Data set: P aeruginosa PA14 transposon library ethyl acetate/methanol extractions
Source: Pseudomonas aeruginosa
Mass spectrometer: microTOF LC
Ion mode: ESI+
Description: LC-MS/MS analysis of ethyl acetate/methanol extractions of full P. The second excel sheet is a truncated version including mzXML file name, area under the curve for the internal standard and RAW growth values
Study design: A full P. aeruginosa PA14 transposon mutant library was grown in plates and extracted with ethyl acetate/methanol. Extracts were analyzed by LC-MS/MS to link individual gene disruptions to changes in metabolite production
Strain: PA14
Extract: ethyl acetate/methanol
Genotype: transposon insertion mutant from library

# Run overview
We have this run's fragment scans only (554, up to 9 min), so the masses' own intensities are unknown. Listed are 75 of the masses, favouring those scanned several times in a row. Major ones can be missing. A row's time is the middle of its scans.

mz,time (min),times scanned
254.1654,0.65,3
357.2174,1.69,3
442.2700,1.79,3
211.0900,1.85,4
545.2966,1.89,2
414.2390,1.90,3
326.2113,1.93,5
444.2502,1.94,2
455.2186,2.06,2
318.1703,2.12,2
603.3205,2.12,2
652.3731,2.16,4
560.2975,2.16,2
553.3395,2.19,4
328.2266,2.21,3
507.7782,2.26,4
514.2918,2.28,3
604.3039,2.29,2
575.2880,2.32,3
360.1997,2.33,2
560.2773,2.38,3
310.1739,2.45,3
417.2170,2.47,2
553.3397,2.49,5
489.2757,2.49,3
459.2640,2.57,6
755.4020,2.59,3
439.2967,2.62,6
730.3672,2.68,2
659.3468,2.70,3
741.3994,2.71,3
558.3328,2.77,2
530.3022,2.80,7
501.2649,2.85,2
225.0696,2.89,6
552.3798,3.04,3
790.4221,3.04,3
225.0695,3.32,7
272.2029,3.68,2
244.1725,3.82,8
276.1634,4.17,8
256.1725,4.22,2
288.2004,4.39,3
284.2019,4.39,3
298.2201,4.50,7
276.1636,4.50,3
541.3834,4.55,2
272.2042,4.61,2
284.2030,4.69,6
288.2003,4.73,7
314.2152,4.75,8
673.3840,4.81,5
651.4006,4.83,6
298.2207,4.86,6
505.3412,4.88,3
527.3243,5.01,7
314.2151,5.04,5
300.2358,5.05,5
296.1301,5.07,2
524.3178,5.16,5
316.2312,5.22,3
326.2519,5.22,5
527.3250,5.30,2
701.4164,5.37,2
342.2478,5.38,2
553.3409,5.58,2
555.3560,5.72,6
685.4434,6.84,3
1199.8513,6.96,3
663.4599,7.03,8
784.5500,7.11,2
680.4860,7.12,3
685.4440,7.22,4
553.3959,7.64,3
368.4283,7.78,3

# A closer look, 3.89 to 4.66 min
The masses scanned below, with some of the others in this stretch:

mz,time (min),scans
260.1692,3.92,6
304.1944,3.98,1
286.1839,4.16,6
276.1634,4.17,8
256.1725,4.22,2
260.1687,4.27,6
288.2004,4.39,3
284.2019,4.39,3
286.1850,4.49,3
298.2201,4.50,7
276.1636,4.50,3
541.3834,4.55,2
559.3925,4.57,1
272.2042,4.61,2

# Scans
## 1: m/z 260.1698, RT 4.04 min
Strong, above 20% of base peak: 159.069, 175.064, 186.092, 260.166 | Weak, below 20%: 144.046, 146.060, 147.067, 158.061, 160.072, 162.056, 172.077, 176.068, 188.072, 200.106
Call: Likely calcium adduct ion: CaC15H26N+. Confidence 0.70.

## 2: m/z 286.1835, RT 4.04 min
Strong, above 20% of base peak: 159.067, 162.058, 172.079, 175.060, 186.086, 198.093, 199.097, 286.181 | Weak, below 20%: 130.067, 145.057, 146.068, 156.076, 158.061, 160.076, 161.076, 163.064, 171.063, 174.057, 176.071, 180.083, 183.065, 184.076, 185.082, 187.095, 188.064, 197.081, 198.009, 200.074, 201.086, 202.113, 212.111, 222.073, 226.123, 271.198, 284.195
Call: Tentative composition C18H24NO2+. This scan alone may not settle the call.

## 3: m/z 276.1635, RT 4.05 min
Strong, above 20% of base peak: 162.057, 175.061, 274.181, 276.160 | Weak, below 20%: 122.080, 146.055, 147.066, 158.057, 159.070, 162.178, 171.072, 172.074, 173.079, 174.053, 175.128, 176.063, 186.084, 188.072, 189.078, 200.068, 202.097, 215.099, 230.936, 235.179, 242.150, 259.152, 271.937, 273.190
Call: Likely calcium adduct ion: CaC15H26NO+. This scan alone may not settle the call. Confidence 0.68.

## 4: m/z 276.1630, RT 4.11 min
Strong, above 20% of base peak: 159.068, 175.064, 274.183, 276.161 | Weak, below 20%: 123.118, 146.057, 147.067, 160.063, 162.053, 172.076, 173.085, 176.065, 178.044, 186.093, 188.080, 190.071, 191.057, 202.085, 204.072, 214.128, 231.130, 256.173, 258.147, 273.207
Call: Tentative composition C16H22NO3+. This scan alone may not settle the call. Confidence 0.66.
Peak formulas, by exact mass: 123.118 = C9H15+; 162.053 = C9H8NO2+; 172.076 = C11H10NO+; 186.093 = C12H12NO+; 202.085 = C12H12NO2+; 258.147 = C16H20NO2+; 276.161 = C16H22NO3+ precursor

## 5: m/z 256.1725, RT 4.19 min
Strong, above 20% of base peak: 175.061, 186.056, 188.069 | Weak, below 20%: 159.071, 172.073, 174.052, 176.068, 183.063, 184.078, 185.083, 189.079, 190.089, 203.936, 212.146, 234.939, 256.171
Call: Tentative composition C17H22NO+. Much of the strong signal is not assigned to this ion.

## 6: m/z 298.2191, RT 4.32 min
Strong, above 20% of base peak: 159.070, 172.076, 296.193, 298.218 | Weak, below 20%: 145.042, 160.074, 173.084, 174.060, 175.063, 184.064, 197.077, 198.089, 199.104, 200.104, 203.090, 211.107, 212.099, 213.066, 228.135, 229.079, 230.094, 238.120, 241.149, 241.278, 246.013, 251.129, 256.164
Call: Ion C20H28NO+, likely [M+H]+ of C20H27NO; structure open. Confidence 0.77. Likely class: Quinolines and derivatives.
Peak formulas, by exact mass: 172.076 = C11H10NO+; 198.089 = C13H12NO+; 298.218 = C20H28NO+ precursor
Chance of each structure for C20H27NO [M+H]+: 2-[(Z)-undec-4-enyl]-1H-quinolin-4-one, CCCCCCC=CCCCc1cc(=O)c2ccccc2[nH]1: 0.07; 2-undec-3-enyl-1H-quinolin-4-one, CCCCCCCC=CCCc1cc(=O)c2ccccc2[nH]1: 0.04; none of these: 0.89

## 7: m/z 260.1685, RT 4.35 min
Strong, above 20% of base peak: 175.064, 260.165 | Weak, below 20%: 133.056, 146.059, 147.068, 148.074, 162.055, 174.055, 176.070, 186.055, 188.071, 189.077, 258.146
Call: Ion C16H22NO2+, likely [M+H]+ of C16H21NO2; structure open. Confidence 0.76.
Peak formulas, by exact mass: 146.059 = C9H8NO+; 162.055 = C9H8NO2+; 174.055 = C10H8NO2+; 176.070 = C10H10NO2+; 188.071 = C11H10NO2+; 260.165 = C16H22NO2+ precursor
Chance of each structure for C16H21NO2 [M+H]+: 2-heptyl-3-hydroxy-4(1H)-Quinolone, CCCCCCCc1nc2ccccc2c(O)c1O: 0.25; none of these: 0.75

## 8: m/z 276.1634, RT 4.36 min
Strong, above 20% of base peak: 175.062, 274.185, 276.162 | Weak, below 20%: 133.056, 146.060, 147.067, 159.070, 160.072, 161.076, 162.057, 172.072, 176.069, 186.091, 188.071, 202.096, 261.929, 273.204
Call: Ion formula C16H22NO3+; adduct and structure open. This scan alone may not settle the call.

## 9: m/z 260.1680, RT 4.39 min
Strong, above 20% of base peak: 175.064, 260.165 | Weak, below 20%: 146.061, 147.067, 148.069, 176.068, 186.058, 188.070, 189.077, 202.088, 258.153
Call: Ion C16H22NO2+, likely [M+H]+ of C16H21NO2; structure open. Confidence 0.75.
Peak formulas, by exact mass: 146.061 = C9H8NO+; 188.070 = C11H10NO2+; 202.088 = C12H12NO2+; 260.165 = C16H22NO2+ precursor
Chance of each structure for C16H21NO2 [M+H]+: 2-heptyl-3-hydroxy-4(1H)-Quinolone, CCCCCCCc1nc2ccccc2c(O)c1O: 0.25; none of these: 0.75

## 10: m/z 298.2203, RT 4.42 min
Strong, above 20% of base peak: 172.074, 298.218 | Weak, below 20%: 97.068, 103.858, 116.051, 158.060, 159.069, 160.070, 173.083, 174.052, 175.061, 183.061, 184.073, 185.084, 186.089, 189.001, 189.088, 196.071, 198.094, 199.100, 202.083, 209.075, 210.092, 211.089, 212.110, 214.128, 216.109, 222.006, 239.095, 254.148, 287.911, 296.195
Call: Tentative composition C20H28NO+. This scan alone may not settle the call.

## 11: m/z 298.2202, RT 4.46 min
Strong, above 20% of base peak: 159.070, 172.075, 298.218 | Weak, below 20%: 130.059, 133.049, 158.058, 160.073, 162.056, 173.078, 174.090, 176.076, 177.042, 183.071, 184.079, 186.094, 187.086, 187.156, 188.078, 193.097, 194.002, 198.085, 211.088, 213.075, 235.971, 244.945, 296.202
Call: Tentative composition C20H28NO+. This scan alone may not settle the call. Confidence 0.80.
Peak formulas, by exact mass: 172.075 = C11H10NO+; 174.090 = C11H12NO+; 298.218 = C20H28NO+ precursor

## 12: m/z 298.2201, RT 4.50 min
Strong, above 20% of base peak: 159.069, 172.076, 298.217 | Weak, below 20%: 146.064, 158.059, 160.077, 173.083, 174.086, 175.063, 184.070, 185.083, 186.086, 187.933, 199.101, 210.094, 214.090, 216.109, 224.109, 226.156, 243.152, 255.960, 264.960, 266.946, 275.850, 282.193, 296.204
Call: Tentatively CCCCCCCCC=CCc1cc(=O)c2ccccc2[nH]1 or a related isomer (C20H27NO, [M+H]+). Confidence 0.50. Likely class: Quinolines and derivatives.
Peak formulas, by exact mass: 158.059 = C10H8NO+; 160.077 = C10H10NO+; 172.076 = C11H10NO+; 298.217 = C20H28NO+ precursor

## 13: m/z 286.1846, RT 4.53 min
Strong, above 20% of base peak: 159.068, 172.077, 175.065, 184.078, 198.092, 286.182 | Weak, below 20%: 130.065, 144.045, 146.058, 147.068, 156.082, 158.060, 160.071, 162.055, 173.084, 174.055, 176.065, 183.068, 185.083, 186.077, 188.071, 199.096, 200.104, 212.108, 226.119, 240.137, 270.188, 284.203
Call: Tentatively 1-hydroxy-2-(non-1-en-1-yl)quinolin-4-one, CCCCCCCC=Cc1cc(=O)c2ccccc2n1O (C18H23NO2, [M+H]+). Confidence 0.57. Likely class: Quinolines and derivatives.
Peak formulas, by exact mass: 130.065 = C9H8N+; 144.045 = C9H6NO+; 146.058 = C9H8NO+; 156.082 = C11H10N+; 158.060 = C10H8NO+; 162.055 = C9H8NO2+; 172.077 = C11H10NO+; 174.055 = C10H8NO2+; 184.078 = C12H10NO+; 188.071 = C11H10NO2+; 198.092 = C13H12NO+; 212.108 = C14H14NO+; 240.137 = C16H18NO+; 286.182 = C18H24NO2+ precursor
Chance of each structure for C18H23NO2 [M+H]+: 1-hydroxy-2-(non-1-en-1-yl)quinolin-4-one, CCCCCCCC=Cc1cc(=O)c2ccccc2n1O: 0.57; CCCCCC=CCc1c(C)c(O)c2ccccc2[n+]1[O-]: 0.17; none of these: 0.26

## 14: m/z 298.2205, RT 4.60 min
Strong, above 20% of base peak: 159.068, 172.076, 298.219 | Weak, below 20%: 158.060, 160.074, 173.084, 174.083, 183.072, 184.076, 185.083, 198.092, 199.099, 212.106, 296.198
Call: Tentatively CCCCCCCCC=CCc1cc(=O)c2ccccc2[nH]1 or a related isomer (C20H27NO, [M+H]+). Confidence 0.51. Likely class: Quinolines and derivatives.
Peak formulas, by exact mass: 158.060 = C10H8NO+; 172.076 = C11H10NO+; 184.076 = C12H10NO+; 198.092 = C13H12NO+; 212.106 = C14H14NO+; 298.219 = C20H28NO+ precursor

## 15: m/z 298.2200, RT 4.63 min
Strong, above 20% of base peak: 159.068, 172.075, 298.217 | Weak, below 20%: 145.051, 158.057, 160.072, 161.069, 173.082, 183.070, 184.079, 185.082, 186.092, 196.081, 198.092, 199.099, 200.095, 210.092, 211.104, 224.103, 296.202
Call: Tentatively CCCCCCCCC=CCc1cc(=O)c2ccccc2[nH]1 or a related isomer (C20H27NO, [M+H]+). Confidence 0.51. Likely class: Quinolines and derivatives.
Peak formulas, by exact mass: 172.075 = C11H10NO+; 186.092 = C12H12NO+; 198.092 = C13H12NO+; 298.217 = C20H28NO+ precursor

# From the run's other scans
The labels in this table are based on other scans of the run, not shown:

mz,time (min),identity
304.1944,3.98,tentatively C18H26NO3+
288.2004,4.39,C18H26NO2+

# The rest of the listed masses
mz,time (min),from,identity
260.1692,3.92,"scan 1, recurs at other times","probably a calcium adduct ion (perhaps background, or a peak's tail)"
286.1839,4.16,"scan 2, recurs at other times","tentatively C18H24NO2+ (perhaps background, or a peak's tail)"
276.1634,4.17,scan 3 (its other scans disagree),probably a calcium adduct ion
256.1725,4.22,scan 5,tentatively C17H22NO+ (the spectrum may be mixed)
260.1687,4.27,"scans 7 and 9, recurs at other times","probably C16H21NO2 [M+H]+ (perhaps background, or a peak's tail)"
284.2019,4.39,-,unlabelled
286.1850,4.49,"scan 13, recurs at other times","tentatively 1-hydroxy-2-(non-1-en-1-yl)quinolin-4-one, C18H23NO2 [M+H]+ (perhaps background, or a peak's tail)"
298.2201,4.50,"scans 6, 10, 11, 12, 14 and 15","tentatively CCCCCCCCC=CCc1cc(=O)c2ccccc2[nH]1 or an isomer, C20H27NO [M+H]+"
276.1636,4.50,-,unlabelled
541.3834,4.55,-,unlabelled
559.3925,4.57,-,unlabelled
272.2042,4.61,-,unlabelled